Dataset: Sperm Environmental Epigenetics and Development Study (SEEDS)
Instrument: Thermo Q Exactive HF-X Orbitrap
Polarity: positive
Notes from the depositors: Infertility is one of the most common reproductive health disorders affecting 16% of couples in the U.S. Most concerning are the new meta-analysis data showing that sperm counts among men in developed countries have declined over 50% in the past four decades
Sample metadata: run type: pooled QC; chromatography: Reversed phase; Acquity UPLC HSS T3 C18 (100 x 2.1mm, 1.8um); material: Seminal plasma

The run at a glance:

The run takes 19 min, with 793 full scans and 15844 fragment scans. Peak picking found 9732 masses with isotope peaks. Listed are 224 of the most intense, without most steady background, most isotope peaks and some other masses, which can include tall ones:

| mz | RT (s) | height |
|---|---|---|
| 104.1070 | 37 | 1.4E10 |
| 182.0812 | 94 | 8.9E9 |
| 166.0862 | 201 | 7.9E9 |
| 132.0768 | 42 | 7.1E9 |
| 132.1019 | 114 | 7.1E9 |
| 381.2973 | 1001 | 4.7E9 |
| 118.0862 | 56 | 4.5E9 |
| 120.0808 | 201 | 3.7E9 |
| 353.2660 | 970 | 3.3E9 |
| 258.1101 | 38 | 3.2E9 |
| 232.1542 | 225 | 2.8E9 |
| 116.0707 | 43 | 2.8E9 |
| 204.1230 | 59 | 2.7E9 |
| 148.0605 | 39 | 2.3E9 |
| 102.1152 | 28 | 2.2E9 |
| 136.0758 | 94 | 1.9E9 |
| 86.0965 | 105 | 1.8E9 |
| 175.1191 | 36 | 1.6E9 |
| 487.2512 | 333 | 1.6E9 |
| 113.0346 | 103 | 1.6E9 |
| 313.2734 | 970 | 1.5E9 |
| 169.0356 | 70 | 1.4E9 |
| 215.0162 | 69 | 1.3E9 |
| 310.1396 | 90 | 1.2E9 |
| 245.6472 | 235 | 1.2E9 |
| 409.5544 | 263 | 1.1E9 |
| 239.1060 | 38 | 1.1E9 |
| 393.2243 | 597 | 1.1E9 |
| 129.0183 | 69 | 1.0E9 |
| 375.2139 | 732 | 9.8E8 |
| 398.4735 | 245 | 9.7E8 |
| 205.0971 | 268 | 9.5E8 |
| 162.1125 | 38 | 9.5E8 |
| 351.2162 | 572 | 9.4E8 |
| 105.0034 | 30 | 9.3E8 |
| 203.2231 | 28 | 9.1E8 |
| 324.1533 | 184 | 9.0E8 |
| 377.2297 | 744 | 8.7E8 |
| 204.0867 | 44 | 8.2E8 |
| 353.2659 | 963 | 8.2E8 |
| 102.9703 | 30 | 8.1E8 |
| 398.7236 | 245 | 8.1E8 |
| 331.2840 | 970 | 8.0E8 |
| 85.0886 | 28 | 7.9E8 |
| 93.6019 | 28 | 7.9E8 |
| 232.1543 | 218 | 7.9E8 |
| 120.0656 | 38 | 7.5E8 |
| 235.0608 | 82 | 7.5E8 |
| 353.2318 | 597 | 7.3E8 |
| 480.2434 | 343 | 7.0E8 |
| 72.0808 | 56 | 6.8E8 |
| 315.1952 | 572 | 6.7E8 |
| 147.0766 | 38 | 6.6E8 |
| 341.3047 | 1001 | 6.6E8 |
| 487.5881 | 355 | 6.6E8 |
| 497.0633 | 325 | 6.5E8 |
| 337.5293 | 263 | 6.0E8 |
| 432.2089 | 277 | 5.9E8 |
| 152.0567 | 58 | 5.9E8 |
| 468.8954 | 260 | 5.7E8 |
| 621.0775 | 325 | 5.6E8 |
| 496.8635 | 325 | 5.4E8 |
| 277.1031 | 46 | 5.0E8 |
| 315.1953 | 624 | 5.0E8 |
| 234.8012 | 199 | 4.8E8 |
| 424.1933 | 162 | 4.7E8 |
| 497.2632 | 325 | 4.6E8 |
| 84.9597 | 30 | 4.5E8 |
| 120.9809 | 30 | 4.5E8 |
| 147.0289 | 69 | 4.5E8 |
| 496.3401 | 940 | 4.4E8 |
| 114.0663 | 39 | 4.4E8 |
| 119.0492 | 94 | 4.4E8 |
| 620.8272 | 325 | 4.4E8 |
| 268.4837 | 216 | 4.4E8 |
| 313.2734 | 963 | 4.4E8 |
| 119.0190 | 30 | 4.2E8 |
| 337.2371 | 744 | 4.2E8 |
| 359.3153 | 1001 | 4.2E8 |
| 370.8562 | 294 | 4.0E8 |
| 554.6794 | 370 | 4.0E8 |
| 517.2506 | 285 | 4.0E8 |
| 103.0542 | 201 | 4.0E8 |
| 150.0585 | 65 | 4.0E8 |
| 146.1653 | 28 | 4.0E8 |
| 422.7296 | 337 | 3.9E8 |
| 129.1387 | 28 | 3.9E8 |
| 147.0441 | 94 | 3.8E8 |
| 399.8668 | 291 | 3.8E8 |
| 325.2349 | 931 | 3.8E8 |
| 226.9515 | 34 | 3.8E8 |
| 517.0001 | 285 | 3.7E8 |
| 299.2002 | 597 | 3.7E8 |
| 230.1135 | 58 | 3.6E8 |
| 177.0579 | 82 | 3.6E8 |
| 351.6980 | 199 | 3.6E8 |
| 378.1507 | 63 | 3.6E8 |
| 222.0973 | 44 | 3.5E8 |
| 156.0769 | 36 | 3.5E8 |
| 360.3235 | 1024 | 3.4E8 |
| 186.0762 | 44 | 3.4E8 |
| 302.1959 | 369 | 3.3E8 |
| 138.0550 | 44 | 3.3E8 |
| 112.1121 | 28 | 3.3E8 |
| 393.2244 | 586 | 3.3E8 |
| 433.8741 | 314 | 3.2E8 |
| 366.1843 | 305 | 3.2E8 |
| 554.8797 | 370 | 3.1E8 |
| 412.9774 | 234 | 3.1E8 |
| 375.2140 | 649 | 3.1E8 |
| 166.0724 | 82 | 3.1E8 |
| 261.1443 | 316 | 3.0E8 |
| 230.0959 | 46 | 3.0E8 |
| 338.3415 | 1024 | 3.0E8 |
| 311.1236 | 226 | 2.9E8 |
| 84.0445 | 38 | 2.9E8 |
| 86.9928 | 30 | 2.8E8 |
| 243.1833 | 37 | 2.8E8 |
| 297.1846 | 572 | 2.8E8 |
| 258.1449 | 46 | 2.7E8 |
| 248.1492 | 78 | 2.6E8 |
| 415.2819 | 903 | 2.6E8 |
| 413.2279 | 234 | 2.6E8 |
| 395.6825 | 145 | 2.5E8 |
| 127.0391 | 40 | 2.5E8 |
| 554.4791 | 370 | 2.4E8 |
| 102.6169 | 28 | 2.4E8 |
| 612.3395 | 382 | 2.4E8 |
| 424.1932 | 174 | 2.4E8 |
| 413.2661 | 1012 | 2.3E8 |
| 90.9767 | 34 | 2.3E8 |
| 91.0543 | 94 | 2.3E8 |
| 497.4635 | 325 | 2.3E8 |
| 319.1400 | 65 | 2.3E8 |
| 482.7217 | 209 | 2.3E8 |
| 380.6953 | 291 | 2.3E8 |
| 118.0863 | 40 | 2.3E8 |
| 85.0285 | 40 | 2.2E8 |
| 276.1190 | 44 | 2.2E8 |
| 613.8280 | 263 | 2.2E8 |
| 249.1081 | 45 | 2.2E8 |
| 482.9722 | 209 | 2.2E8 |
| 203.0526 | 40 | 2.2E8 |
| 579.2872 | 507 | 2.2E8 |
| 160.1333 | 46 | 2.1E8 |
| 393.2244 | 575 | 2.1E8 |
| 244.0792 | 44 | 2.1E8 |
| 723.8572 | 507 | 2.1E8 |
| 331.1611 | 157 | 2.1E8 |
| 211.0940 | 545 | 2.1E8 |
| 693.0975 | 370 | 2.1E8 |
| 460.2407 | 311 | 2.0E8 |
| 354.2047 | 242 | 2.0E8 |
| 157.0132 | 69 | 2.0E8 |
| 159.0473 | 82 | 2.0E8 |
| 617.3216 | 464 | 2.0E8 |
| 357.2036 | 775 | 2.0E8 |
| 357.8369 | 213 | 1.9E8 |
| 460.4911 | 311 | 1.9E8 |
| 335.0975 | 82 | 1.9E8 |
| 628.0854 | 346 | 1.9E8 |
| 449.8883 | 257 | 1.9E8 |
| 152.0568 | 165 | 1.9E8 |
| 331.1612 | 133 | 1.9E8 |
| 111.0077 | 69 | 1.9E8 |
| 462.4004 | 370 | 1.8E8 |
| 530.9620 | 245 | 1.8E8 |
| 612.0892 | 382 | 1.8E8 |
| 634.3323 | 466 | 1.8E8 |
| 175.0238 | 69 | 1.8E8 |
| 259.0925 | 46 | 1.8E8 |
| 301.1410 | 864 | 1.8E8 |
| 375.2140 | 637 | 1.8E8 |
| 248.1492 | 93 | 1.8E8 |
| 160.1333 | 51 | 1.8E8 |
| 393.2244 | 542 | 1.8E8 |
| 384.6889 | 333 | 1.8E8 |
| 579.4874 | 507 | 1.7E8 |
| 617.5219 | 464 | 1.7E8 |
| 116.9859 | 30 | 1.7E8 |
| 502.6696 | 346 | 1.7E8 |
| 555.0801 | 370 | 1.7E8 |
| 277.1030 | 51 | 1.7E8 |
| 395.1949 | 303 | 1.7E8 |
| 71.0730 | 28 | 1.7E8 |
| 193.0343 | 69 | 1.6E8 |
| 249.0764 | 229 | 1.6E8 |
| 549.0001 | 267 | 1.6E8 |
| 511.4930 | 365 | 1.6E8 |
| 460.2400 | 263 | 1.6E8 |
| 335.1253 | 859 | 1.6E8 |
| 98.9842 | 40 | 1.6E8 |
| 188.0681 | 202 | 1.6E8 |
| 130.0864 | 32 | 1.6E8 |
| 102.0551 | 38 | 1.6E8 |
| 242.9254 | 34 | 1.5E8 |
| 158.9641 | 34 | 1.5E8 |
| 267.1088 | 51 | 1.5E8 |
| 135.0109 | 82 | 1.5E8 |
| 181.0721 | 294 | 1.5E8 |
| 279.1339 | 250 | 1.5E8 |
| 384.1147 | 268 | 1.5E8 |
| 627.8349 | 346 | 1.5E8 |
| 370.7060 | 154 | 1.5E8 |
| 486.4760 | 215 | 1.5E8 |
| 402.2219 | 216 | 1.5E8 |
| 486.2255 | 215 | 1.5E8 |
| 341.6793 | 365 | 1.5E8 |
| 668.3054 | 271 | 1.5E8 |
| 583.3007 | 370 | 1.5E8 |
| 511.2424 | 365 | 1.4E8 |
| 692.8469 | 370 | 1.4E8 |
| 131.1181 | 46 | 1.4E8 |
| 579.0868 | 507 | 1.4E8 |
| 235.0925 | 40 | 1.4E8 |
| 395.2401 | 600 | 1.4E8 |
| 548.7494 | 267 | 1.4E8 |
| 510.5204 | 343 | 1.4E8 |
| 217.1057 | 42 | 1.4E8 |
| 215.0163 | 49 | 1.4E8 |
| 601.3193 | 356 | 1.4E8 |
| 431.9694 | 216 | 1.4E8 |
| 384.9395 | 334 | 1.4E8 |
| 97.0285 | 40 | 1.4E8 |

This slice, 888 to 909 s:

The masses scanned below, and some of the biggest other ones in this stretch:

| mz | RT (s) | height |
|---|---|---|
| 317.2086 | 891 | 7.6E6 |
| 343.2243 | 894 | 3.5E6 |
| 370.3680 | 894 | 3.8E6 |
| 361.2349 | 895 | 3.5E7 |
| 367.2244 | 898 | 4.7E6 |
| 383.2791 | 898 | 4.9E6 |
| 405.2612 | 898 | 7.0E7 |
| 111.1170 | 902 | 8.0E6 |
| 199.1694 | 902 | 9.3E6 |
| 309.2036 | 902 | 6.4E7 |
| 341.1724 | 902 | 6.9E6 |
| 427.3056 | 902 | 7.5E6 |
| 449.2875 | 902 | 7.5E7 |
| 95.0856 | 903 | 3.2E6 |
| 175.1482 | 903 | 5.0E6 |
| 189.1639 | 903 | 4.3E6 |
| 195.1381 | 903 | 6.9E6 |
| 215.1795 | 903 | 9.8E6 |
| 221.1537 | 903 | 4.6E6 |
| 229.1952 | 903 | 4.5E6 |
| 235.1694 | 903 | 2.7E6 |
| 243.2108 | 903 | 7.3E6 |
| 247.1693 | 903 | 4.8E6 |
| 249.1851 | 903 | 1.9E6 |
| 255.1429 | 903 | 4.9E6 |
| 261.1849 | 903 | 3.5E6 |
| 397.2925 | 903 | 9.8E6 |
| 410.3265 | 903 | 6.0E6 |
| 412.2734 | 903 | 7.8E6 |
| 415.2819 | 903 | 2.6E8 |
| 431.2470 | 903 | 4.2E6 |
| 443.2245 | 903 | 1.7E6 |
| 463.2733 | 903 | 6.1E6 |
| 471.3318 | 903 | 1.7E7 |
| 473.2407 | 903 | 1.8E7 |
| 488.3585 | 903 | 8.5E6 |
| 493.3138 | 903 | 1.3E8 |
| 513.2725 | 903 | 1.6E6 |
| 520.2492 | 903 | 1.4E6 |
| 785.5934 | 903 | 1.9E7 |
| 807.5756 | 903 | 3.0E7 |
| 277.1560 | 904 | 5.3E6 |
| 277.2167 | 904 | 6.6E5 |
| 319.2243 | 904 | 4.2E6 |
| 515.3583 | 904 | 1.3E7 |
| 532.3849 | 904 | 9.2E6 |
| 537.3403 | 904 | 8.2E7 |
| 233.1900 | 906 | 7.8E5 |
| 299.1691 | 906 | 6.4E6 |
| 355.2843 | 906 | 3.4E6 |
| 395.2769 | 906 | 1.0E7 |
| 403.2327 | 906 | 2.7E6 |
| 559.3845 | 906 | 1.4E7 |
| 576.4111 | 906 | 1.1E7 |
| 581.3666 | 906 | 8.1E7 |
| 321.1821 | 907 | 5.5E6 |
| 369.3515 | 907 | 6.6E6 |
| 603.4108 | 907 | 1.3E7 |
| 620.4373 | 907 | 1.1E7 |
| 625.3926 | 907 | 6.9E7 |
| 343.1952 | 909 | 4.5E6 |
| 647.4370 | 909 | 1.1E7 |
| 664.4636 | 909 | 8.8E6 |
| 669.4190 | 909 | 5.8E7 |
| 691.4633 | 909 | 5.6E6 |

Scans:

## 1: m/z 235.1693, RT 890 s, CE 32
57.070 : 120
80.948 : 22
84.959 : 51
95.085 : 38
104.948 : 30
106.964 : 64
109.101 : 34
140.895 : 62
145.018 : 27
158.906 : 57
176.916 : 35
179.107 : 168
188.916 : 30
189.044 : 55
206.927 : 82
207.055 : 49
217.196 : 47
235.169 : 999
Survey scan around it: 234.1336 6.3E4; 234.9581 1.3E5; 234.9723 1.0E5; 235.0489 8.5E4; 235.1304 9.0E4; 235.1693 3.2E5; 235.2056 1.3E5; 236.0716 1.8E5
Composition C15H23O2+; not identified further. The spectrum may be mixed.

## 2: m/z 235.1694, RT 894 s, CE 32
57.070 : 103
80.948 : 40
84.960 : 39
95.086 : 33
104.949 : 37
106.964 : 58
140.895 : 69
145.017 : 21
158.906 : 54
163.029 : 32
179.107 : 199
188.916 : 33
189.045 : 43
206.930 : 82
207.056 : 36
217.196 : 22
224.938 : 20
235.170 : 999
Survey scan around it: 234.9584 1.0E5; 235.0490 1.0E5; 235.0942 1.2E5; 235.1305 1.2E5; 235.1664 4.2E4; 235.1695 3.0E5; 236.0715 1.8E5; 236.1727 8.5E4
Composition C15H23O2+; not identified further. The spectrum may be mixed.

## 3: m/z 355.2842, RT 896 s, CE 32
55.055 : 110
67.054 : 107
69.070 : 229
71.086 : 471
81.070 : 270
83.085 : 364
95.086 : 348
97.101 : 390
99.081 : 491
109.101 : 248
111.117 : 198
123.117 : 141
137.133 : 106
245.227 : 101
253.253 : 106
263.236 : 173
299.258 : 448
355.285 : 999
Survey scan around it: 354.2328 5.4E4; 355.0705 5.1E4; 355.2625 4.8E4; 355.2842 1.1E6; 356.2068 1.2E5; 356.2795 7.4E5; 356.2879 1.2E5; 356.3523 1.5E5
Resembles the [M+H-H2O]+ spectrum of MG 16:1 (m/z 311.2581); the precursor differs by +C2H4O. That gives C21H39O4+. The formula is firmer than the structure.
Assigned peaks:
355.285 C21H39O4+ precursor
263.236 C18H31O+ loss of C3H8O3
137.133 C10H17+
123.117 C9H15+
111.117 C8H15+
109.101 C8H13+
99.081 C6H11O+
97.101 C7H13+
95.086 C7H11+
83.085 C6H11+
81.070 C6H9+
71.086 C5H11+
69.070 C5H9+
67.054 C5H7+
55.055 C4H7+

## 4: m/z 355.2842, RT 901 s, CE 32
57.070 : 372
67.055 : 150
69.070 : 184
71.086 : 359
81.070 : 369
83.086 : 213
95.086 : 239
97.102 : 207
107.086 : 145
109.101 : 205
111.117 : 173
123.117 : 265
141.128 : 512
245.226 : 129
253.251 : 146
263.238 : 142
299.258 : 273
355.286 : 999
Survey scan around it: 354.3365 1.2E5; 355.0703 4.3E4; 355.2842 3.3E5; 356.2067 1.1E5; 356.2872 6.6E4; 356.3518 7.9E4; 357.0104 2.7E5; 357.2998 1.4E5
Composition C21H39O4+; not identified further.
Assigned peaks:
355.286 C21H39O4+ precursor
299.258 C18H35O3+ loss of C3H4O
263.238 C18H31O+ loss of C3H8O3
245.226 C18H29+
141.128 C9H17O+
123.117 C9H15+
111.117 C8H15+
109.101 C8H13+
107.086 C8H11+
97.102 C7H13+
95.086 C7H11+
83.086 C6H11+
81.070 C6H9+
71.086 C5H11+
69.070 C5H9+
67.055 C5H7+
57.070 C4H9+

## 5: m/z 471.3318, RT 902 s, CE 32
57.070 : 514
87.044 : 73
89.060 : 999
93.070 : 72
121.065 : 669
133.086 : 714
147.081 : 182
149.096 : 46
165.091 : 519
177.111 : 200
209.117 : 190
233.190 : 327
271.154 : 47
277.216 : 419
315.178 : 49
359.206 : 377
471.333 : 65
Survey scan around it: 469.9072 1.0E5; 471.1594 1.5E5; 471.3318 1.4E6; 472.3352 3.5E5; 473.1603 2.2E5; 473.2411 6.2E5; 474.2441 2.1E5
[M+H]+ of C26H46O7, probably CC(C)(C)CC(C)(C)c1ccc(OCCOCCOCCOCCOCCOCCO)cc1. Likely class: Benzene and substituted derivatives.
Ranked candidates for C26H46O7 [M+H]+:
CC(C)(C)CC(C)(C)c1ccc(OCCOCCOCCOCCOCCOCCO)cc1: 0.71
other: 0.29
Assigned peaks:
471.333 C26H47O7+ precursor
359.206 C18H31O7+
277.216 C18H29O2+
271.154 C14H23O5+
233.190 C16H25O+
209.117 C12H17O3+
165.091 C10H13O2+
149.096 C10H13O+
147.081 C10H11O+
121.065 C8H9O+
93.070 C7H9+
87.044 C4H7O2+
57.070 C4H9+

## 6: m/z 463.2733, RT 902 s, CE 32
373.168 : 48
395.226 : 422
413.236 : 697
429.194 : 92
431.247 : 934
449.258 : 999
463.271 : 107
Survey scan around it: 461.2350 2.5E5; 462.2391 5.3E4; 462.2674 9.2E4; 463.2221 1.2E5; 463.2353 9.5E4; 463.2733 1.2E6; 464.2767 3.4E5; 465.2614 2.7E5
Mass differences fit CH4O to 431.247. Tentative formulas, best first: C24H39N4O3S+, score 0.13; C23H43O7S+, score 0.09. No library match.

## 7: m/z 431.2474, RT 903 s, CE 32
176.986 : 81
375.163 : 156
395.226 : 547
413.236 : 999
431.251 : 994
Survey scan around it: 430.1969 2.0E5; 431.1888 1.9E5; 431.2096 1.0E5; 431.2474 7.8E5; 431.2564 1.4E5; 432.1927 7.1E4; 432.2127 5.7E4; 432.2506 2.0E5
Mass differences fit H2O to 413.236, 2 H2O to 395.226. No formula scored well. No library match.

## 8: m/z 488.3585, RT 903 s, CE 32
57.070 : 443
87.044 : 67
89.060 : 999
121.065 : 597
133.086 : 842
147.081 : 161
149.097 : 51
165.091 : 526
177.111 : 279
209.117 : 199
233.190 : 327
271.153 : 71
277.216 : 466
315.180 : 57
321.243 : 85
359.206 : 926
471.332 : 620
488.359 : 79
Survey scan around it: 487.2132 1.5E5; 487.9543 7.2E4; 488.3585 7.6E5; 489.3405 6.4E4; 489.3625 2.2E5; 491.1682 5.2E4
Appears at about the same time as scan 5, and together they fit one molecule, C26H46O7, as [M+H]+ there and [M+NH4]+ here. [M+NH4]+ of C26H46O7, probably CC(C)(C)CC(C)(C)c1ccc(OCCOCCOCCOCCOCCOCCO)cc1. Likely class: Benzene and substituted derivatives.
Ranked candidates for C26H46O7 [M+NH4]+:
CC(C)(C)CC(C)(C)c1ccc(OCCOCCOCCOCCOCCOCCO)cc1: 0.78
other: 0.22
Assigned peaks:
488.359 C26H50NO7+ precursor
471.332 C26H47O7+ loss of NH3
359.206 C18H31O7+
315.180 C16H27O6+
233.190 C16H25O+
209.117 C12H17O3+
165.091 C10H13O2+
147.081 C10H11O+
121.065 C8H9O+
87.044 C4H7O2+
57.070 C4H9+

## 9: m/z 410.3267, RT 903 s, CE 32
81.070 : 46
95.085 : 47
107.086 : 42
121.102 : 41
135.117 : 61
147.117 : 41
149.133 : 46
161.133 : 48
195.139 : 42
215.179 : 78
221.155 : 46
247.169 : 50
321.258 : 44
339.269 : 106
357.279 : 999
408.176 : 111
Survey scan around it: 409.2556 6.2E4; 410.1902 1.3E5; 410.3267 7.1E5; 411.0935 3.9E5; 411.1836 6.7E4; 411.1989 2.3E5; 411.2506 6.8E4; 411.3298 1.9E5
ChenoDeoxyCholic acid, CC(CCC(=O)O)C1CCC2C3C(O)CC4CC(O)CCC4(C)C3CCC12C or a close isomer (C24H40O4, [M+NH4]+). Likely class: Steroids and steroid derivatives.
Assigned peaks:
357.279 C24H37O2+ loss of 2 H2O + NH3
339.269 C24H35O+
321.258 C24H33+
215.179 C16H23+
195.139 C12H19O2+
161.133 C12H17+
149.133 C11H17+
147.117 C11H15+
135.117 C10H15+
121.102 C9H13+
107.086 C8H11+
95.085 C7H11+
81.070 C6H9+

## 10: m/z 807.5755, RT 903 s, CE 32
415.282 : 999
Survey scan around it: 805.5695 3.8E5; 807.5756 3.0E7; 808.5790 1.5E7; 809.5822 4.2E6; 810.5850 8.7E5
Comes out with scan 9, and the two masses fit one molecule, C24H40O4, as [M+NH4]+ there and [2M+Na]+ here. That would make the ion C48H80NaO8+.
Assigned peaks:
415.282 C24H40NaO4+

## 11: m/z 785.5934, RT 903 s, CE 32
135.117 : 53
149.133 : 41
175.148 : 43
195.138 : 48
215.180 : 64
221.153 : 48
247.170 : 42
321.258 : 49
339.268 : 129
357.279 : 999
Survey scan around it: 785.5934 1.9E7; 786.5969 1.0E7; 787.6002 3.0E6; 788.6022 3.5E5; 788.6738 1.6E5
Appears at about the same time as scan 9, and together they fit one molecule, C24H40O4, as [M+NH4]+ there and [2M+H]+ here. So this ion is probably C48H81O8+.
Assigned peaks:
357.279 C24H37O2+
339.268 C24H35O+
321.258 C24H33+
247.170 C16H23O2+
221.153 C14H21O2+
215.180 C16H23+
195.138 C12H19O2+
175.148 C13H19+
149.133 C11H17+
135.117 C10H15+

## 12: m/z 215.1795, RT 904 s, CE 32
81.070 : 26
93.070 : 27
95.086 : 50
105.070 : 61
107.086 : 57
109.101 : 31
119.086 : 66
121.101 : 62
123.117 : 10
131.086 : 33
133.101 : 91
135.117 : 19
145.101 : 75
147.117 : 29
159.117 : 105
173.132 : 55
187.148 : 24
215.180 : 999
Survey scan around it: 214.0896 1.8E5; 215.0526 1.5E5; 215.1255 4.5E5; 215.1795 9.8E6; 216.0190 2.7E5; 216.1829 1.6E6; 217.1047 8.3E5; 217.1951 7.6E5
Composition C16H23+; not identified further.
Assigned peaks:
215.180 C16H23+ precursor
187.148 C14H19+ loss of C2H4
173.132 C13H17+ loss of C3H6
159.117 C12H15+ loss of C4H8
147.117 C11H15+ loss of C5H8
145.101 C11H13+ loss of C5H10
135.117 C10H15+ loss of C6H8
133.101 C10H13+ loss of C6H10
131.086 C10H11+ loss of C6H12
123.117 C9H15+ loss of C7H8
121.101 C9H13+ loss of C7H10
119.086 C9H11+ loss of C7H12
109.101 C8H13+
107.086 C8H11+
105.070 C8H9+
95.086 C7H11+
93.070 C7H9+
81.070 C6H9+

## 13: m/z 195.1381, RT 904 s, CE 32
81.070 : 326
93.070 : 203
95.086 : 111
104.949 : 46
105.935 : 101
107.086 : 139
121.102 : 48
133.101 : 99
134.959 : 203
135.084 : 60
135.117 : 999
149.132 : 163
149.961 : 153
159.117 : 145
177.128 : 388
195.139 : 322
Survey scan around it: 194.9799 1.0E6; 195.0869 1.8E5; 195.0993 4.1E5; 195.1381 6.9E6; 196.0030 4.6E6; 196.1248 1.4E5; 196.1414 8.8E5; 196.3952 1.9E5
Composition C12H19O2+; not identified further. Likely class: Lactones.
Assigned peaks:
195.139 C12H19O2+ precursor
177.128 C12H17O+ loss of H2O
159.117 C12H15+ loss of 2 H2O
149.132 C11H17+ loss of CH2O2
135.117 C10H15+ loss of C2H4O2
133.101 C10H13+ loss of C2H6O2
121.102 C9H13+ loss of C3H6O2
107.086 C8H11+ loss of C4H8O2
95.086 C7H11+
93.070 C7H9+
81.070 C6H9+

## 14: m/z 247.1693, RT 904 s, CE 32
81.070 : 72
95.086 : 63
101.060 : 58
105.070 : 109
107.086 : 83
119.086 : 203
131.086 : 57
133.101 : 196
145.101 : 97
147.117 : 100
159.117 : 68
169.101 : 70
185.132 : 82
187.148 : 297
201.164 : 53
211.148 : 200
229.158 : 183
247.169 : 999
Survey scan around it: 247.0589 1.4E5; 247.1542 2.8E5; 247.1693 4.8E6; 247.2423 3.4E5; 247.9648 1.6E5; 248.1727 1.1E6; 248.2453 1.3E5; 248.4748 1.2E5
Composition C16H23O2+; not identified further.
Assigned peaks:
247.169 C16H23O2+ precursor
229.158 C16H21O+ loss of H2O
211.148 C16H19+ loss of 2 H2O
201.164 C15H21+ loss of CH2O2
187.148 C14H19+ loss of C2H4O2
185.132 C14H17+ loss of C2H6O2
169.101 C13H13+
159.117 C12H15+ loss of C4H8O2
147.117 C11H15+
145.101 C11H13+
133.101 C10H13+
131.086 C10H11+
119.086 C9H11+
107.086 C8H11+
105.070 C8H9+
101.060 C5H9O2+
95.086 C7H11+
81.070 C6H9+

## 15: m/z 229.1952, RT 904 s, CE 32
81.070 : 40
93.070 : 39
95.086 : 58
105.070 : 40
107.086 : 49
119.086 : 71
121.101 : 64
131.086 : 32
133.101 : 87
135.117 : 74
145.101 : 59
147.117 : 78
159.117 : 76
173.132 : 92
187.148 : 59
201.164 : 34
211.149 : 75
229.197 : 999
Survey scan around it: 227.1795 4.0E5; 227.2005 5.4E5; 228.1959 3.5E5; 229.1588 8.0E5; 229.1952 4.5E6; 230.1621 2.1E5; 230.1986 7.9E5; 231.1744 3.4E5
Mass differences fit C2H4 to 201.164, C3H6 to 187.148, C4H8 to 173.132. Tentative formulas, best first: C17H25+, score 0.88. Under C17H25+: fragments: 201.164 C15H21+, 187.148 C14H19+, 173.132 C13H17+, 159.117 C12H15+, 147.117 C11H15+, 145.101 C11H13+, 135.117 C10H15+, 133.101 C10H13+, 131.086 C10H11+, 121.101 C9H13+, 119.086 C9H11+, 107.086 C8H11+, 105.070 C8H9+, 95.086 C7H11+, 93.070 C7H9+, 81.070 C6H9+. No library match.

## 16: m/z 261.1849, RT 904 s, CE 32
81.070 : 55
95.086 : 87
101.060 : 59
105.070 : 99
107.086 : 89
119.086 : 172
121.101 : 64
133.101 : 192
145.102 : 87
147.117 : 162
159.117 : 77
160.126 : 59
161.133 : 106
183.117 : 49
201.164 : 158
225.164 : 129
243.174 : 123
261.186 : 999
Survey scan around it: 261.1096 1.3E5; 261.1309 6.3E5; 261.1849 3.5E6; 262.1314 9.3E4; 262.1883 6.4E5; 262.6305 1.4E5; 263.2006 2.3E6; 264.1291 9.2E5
Composition C17H25O2+; not identified further.
Assigned peaks:
261.186 C17H25O2+ precursor
243.174 C17H23O+ loss of H2O
225.164 C17H21+ loss of 2 H2O
201.164 C15H21+ loss of C2H4O2
183.117 C14H15+
161.133 C12H17+
160.126 C12H16+•
159.117 C12H15+
147.117 C11H15+
145.102 C11H13+
133.101 C10H13+
121.101 C9H13+
119.086 C9H11+
107.086 C8H11+
105.070 C8H9+
101.060 C5H9O2+
95.086 C7H11+
81.070 C6H9+

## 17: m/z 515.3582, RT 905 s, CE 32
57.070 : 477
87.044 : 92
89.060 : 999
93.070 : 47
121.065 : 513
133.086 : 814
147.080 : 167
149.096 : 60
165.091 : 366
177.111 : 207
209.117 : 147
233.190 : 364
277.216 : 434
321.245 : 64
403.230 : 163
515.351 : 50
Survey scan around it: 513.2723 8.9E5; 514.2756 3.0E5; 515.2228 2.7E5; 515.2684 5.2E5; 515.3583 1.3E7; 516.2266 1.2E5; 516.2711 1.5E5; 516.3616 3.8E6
[M+H]+ of C28H50O8, probably CC(C)(C)CC(C)(C)c1ccc(OCCOCCOCCOCCOCCOCCOCCO)cc1. Likely class: Benzene and substituted derivatives.
Ranked candidates for C28H50O8 [M+H]+:
CC(C)(C)CC(C)(C)c1ccc(OCCOCCOCCOCCOCCOCCOCCO)cc1: 0.72
other: 0.28
Assigned peaks:
277.216 C18H29O2+
233.190 C16H25O+
209.117 C12H17O3+
165.091 C10H13O2+
149.096 C10H13O+
147.080 C10H11O+
121.065 C8H9O+
93.070 C7H9+
87.044 C4H7O2+
57.070 C4H9+

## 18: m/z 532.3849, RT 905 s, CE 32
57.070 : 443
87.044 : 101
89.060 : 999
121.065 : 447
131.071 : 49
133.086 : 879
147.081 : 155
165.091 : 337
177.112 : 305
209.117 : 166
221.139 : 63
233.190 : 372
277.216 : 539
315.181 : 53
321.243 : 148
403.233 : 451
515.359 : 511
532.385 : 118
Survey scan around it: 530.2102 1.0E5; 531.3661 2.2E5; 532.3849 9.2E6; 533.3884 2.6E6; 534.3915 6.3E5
Comes out with scan 17, and together they fit one molecule, C28H50O8, as [M+H]+ there and [M+NH4]+ here. [M+NH4]+ of C28H50O8, probably CC(C)(C)CC(C)(C)c1ccc(OCCOCCOCCOCCOCCOCCOCCO)cc1. Likely class: Benzene and substituted derivatives.
Ranked candidates for C28H50O8 [M+NH4]+:
CC(C)(C)CC(C)(C)c1ccc(OCCOCCOCCOCCOCCOCCOCCO)cc1: 0.79
other: 0.21
Assigned peaks:
532.385 C28H54NO8+ precursor
515.359 C28H51O8+ loss of NH3
403.233 C20H35O8+
315.181 C16H27O6+
277.216 C18H29O2+
233.190 C16H25O+
209.117 C12H17O3+
165.091 C10H13O2+
147.081 C10H11O+
131.071 C6H11O3+
121.065 C8H9O+
87.044 C4H7O2+
57.070 C4H9+

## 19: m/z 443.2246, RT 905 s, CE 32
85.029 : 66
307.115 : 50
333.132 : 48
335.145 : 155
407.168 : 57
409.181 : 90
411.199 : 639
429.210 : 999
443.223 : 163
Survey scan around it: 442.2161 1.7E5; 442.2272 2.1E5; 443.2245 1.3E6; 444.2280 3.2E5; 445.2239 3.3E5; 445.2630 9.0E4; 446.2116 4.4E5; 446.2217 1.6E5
Mass differences fit CH4O to 411.199. Low-mass fragments fit 85.029 C4H5O2+. No formula scored well. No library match.

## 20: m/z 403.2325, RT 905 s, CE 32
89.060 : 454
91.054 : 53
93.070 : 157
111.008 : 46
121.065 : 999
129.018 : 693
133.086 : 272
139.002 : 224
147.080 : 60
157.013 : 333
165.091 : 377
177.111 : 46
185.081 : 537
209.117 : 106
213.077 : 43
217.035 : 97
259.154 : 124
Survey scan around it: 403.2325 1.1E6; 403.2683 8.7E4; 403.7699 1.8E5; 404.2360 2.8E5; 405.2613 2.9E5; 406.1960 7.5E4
Composition C20H35O8+; not identified further. Likely class: Phenol ethers.
Assigned peaks:
259.154 C13H23O5+
217.035 C8H9O7+
213.077 C10H13O5+
209.117 C12H17O3+
185.081 C9H13O4+
165.091 C10H13O2+
157.013 C6H5O5+
147.080 C10H11O+
133.086 C6H13O3+
129.018 C5H5O4+
121.065 C8H9O+
111.008 C5H3O3+
93.070 C7H9+
91.054 C7H7+
89.060 C4H9O2+

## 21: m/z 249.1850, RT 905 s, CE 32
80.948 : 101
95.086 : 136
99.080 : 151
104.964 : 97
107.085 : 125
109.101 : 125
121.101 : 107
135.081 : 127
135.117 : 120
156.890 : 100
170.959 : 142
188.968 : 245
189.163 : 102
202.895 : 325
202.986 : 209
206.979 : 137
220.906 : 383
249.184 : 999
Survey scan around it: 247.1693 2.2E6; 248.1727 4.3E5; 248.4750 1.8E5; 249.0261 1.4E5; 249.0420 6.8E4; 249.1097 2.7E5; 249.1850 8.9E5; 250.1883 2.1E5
Ion formula probably C16H25O2+.

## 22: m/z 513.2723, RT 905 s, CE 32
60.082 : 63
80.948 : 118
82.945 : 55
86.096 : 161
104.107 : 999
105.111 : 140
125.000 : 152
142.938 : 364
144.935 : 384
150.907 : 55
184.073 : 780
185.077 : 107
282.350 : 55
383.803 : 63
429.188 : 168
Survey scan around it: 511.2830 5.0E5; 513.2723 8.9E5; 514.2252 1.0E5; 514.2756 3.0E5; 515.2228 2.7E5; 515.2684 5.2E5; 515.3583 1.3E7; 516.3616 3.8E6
Low-mass fragments fit 104.107 C5H14NO+, 86.096 C5H12N+. No formula scored well. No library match.

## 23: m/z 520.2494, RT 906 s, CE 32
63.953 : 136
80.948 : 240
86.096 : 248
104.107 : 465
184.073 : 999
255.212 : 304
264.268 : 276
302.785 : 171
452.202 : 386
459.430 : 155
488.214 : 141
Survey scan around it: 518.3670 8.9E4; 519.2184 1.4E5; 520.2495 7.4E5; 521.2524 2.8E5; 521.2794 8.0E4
Low-mass fragments fit 104.107 C5H14NO+, 86.096 C5H12N+. Tentative formulas, best first: C34H34NO4+, score 0.21. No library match.

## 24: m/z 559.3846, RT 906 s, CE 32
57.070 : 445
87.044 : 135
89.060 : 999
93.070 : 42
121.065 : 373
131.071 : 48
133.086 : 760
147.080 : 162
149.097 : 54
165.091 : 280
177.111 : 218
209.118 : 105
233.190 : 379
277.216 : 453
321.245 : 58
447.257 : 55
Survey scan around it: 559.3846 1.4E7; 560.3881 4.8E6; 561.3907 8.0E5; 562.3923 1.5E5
Tentatively Anapoe-X-114, CC(C)(C)CC(C)(C)c1ccc(OCCOCCOCCOCCOCCOCCOCCOCCO)cc1 (C30H54O9, [M+H]+). Likely class: Benzene and substituted derivatives.
Ranked candidates for C30H54O9 [M+H]+:
Anapoe-X-114, CC(C)(C)CC(C)(C)c1ccc(OCCOCCOCCOCCOCCOCCOCCOCCO)cc1: 0.70
other: 0.30
Assigned peaks:
277.216 C18H29O2+
233.190 C16H25O+
209.118 C12H17O3+
177.111 C8H17O4+
165.091 C10H13O2+
147.080 C10H11O+
133.086 C6H13O3+
131.071 C6H11O3+
121.065 C8H9O+
93.070 C7H9+
89.060 C4H9O2+
87.044 C4H7O2+
57.070 C4H9+

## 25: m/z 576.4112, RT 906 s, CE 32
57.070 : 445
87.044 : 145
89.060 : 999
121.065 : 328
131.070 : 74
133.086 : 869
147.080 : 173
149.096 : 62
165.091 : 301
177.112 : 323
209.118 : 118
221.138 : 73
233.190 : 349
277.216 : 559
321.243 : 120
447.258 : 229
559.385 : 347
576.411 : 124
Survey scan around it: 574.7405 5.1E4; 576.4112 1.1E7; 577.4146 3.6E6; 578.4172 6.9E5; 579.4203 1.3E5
Comes out with scan 24, and the two masses fit one molecule, C30H54O9, as [M+H]+ there and [M+NH4]+ here. Tentatively Anapoe-X-114, CC(C)(C)CC(C)(C)c1ccc(OCCOCCOCCOCCOCCOCCOCCOCCO)cc1 (C30H54O9, [M+NH4]+).
Ranked candidates for C30H54O9 [M+NH4]+:
Anapoe-X-114, CC(C)(C)CC(C)(C)c1ccc(OCCOCCOCCOCCOCCOCCOCCOCCO)cc1: 0.54
CCCCCCCCc1ccc(OCCOCCOCCOCCOCCOCCOCCOCCO)cc1: 0.11
other: 0.35
Assigned peaks:
576.411 C30H58NO9+ precursor
559.385 C30H55O9+ loss of NH3
447.258 C22H39O9+
277.216 C18H29O2+
233.190 C16H25O+
221.138 C10H21O5+
209.118 C12H17O3+
177.112 C8H17O4+
165.091 C10H13O2+
149.096 C10H13O+
147.080 C10H11O+
133.086 C6H13O3+
131.070 C6H11O3+
121.065 C8H9O+
89.060 C4H9O2+
87.044 C4H7O2+
57.070 C4H9+

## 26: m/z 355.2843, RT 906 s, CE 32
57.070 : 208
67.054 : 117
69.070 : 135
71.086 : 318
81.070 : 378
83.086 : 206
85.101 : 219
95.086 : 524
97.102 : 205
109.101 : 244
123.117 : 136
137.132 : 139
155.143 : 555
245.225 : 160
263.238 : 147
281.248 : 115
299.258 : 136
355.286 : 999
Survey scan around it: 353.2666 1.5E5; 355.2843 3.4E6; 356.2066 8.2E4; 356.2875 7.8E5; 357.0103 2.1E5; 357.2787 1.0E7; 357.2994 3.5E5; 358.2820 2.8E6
Composition C21H39O4+; not identified further.
Assigned peaks:
355.286 C21H39O4+ precursor
299.258 C18H35O3+ loss of C3H4O
281.248 C18H33O2+ loss of C3H6O2
263.238 C18H31O+ loss of C3H8O3
155.143 C10H19O+
137.132 C10H17+
123.117 C9H15+
109.101 C8H13+
97.102 C7H13+
95.086 C7H11+
85.101 C6H13+
83.086 C6H11+
81.070 C6H9+
71.086 C5H11+
69.070 C5H9+
67.054 C5H7+
57.070 C4H9+

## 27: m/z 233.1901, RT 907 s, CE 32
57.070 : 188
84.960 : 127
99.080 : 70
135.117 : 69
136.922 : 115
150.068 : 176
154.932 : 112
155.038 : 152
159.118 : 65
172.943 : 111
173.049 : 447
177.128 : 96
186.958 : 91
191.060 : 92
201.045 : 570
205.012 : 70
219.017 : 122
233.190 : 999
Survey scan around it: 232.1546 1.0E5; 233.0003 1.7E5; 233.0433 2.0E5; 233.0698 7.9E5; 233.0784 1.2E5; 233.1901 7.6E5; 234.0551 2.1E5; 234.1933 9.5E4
Comes out with scan 24, which has this ion among its fragments, so it may be a piece formed before the scan. Going by this scan only: Composition C16H25O+; not identified further. Another ion of the same compound would help confirm this. Some main peaks are unassigned, so the spectrum may be mixed. The spectrum may be mixed.

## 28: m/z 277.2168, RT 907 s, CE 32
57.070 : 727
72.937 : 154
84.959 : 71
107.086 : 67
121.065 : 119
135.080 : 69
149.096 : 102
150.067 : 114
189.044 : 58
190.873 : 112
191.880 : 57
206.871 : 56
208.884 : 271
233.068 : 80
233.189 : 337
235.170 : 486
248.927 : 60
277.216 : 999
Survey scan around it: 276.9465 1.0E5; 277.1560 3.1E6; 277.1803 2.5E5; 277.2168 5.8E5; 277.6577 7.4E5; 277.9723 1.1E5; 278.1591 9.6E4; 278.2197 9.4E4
Comes out with scan 5, which has this ion among its fragments, so it may be a piece broken off in the ion source. From this scan alone: Composition C18H29O2+; not identified further. This scan alone may not settle the call. The spectrum may be mixed.
Assigned peaks:
277.216 C18H29O2+ precursor
235.170 C15H23O2+ loss of C3H6
233.189 C16H25O+ loss of C2H4O
150.067 C9H10O2+•
149.096 C10H13O+
135.080 C9H11O+
121.065 C8H9O+
107.086 C8H11+
57.070 C4H9+

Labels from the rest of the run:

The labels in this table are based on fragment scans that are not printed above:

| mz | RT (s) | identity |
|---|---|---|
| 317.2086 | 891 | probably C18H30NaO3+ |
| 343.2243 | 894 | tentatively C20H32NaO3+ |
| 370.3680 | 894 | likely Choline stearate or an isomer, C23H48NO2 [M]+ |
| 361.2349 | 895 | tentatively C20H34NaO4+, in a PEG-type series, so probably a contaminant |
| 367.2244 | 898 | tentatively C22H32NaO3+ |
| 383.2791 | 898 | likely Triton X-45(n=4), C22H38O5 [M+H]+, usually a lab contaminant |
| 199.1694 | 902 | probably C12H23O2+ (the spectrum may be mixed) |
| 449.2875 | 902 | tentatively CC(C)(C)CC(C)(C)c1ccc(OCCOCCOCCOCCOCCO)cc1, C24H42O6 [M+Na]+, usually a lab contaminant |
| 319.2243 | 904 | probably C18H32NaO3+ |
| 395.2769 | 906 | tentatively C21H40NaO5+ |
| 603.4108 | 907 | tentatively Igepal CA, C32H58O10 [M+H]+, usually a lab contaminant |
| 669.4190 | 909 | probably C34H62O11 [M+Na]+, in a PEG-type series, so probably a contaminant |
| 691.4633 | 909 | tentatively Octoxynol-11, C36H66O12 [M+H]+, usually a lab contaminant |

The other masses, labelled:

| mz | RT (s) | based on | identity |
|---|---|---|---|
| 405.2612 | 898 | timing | probably [M+Na]+ of the molecule that gives 383.2791 (likely Triton X-45(n=4)), usually a lab contaminant |
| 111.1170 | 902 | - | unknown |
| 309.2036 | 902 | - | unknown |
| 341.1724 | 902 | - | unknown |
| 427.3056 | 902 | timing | probably [M+H]+ of the molecule that gives 449.2875 (tentatively CC(C)(C)CC(C)(C)c1ccc(OCCOCCOCCOCCOCCO)cc1), usually a lab contaminant |
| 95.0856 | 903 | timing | probably an in-source fragment of the molecule that gives 215.1795 (C16H23+) |
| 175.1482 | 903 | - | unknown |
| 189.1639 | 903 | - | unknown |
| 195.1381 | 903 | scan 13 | C12H19O2+ |
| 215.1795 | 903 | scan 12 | C16H23+ |
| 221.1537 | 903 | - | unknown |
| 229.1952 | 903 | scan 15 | unknown |
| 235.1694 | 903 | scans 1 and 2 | probably C15H23O2+ (the spectrum may be mixed) |
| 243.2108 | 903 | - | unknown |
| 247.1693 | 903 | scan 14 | C16H23O2+ |
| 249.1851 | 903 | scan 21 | tentatively C16H25O2+ |
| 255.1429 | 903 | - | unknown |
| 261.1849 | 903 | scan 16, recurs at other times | C17H25O2+ (perhaps background, or a peak's tail) |
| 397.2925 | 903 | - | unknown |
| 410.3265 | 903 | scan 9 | ChenoDeoxyCholic acid or an isomer, C24H40O4 [M+NH4]+ |
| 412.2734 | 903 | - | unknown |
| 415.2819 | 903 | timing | probably [M+Na]+ of the molecule that gives 410.3265 (ChenoDeoxyCholic acid or an isomer) |
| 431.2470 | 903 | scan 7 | unknown |
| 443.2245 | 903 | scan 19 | unknown |
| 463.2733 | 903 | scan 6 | unknown |
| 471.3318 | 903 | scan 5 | likely CC(C)(C)CC(C)(C)c1ccc(OCCOCCOCCOCCOCCOCCO)cc1, C26H46O7 [M+H]+, usually a lab contaminant |
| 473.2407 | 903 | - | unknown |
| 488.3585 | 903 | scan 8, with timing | probably [M+NH4]+ of the molecule that gives 471.3318 (C26H46O7), usually a lab contaminant |
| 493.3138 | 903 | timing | probably [M+Na]+ of the molecule that gives 471.3318 (C26H46O7), usually a lab contaminant |
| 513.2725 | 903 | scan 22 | unknown |
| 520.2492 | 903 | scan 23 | unknown |
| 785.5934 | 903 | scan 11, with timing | probably [2M+H]+ of the molecule that gives 410.3265 (ChenoDeoxyCholic acid or an isomer) |
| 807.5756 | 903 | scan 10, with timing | probably [2M+Na]+ of the molecule that gives 410.3265 (ChenoDeoxyCholic acid or an isomer) |
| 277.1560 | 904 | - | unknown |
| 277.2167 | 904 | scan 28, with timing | C18H29O2+, probably an in-source fragment of the molecule that gives 471.3318 (C26H46O7), usually a lab contaminant |
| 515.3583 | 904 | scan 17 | likely CC(C)(C)CC(C)(C)c1ccc(OCCOCCOCCOCCOCCOCCOCCO)cc1, C28H50O8 [M+H]+, usually a lab contaminant |
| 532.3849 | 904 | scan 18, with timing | probably [M+NH4]+ of the molecule that gives 515.3583 (C28H50O8), usually a lab contaminant |
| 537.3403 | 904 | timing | probably [M+Na]+ of the molecule that gives 515.3583 (C28H50O8), usually a lab contaminant |
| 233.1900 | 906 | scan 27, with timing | C16H25O+, probably an in-source fragment of the molecule that gives 559.3845 (tentatively Anapoe-X-114), usually a lab contaminant |
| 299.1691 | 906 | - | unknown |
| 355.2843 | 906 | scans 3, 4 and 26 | C21H39O4+ |
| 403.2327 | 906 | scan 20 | C20H35O8+ |
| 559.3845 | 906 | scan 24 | tentatively Anapoe-X-114, C30H54O9 [M+H]+, usually a lab contaminant |
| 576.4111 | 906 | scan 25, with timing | probably [M+NH4]+ of the molecule that gives 559.3845 (tentatively Anapoe-X-114), usually a lab contaminant |
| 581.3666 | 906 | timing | probably [M+Na]+ of the molecule that gives 559.3845 (tentatively Anapoe-X-114), usually a lab contaminant |
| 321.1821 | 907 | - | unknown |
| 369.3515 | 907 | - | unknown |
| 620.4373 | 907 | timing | probably [M+NH4]+ of the molecule that gives 603.4108 (tentatively Igepal CA), usually a lab contaminant |
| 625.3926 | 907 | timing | probably [M+Na]+ of the molecule that gives 603.4108 (tentatively Igepal CA), usually a lab contaminant |
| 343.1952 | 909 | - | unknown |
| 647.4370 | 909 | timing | probably [M+H]+ of the molecule that gives 669.4190 (C34H62O11), in a PEG-type series, so probably a contaminant |
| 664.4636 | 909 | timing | probably [M+NH4]+ of the molecule that gives 669.4190 (C34H62O11), in a PEG-type series, so probably a contaminant |

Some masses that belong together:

- At 898 s, 2 masses probably come from one molecule, likely Triton X-45(n=4) (C22H38O5), usually a lab contaminant: 383.2791 [M+H]+ and 405.2612 [M+Na]+.
- At 902 s, 2 masses probably come from one molecule, tentatively CC(C)(C)CC(C)(C)c1ccc(OCCOCCOCCOCCOCCO)cc1 (C24H42O6), usually a lab contaminant: 449.2875 [M+Na]+ and 427.3056 [M+H]+.
- At 903 s, 4 masses probably come from one molecule, likely CC(C)(C)CC(C)(C)c1ccc(OCCOCCOCCOCCOCCOCCO)cc1 (C26H46O7), usually a lab contaminant: 471.3318 [M+H]+, 493.3138 [M+Na]+, 488.3585 [M+NH4]+ and 277.2167 fragment.
- At 903 s, 4 masses probably come from one molecule, ChenoDeoxyCholic acid or an isomer (C24H40O4): 410.3265 [M+NH4]+, 415.2819 [M+Na]+, 785.5934 [2M+H]+ and 807.5756 [2M+Na]+.
- At 904 s, 3 masses probably come from one molecule, likely CC(C)(C)CC(C)(C)c1ccc(OCCOCCOCCOCCOCCOCCOCCO)cc1 (C28H50O8), usually a lab contaminant: 515.3583 [M+H]+, 537.3403 [M+Na]+ and 532.3849 [M+NH4]+.
- At 906 s, 4 masses probably come from one molecule, tentatively Anapoe-X-114 (C30H54O9), usually a lab contaminant: 559.3845 [M+H]+, 581.3666 [M+Na]+, 576.4111 [M+NH4]+ and 233.1900 fragment.
- At 907 s, 3 masses probably come from one molecule, tentatively Igepal CA (C32H58O10), usually a lab contaminant: 603.4108 [M+H]+, 625.3926 [M+Na]+ and 620.4373 [M+NH4]+.
- At 909 s, 3 masses probably come from one molecule, C34H62O11, in a PEG-type series, so probably a contaminant: 669.4190 [M+Na]+, 647.4370 [M+H]+ and 664.4636 [M+NH4]+.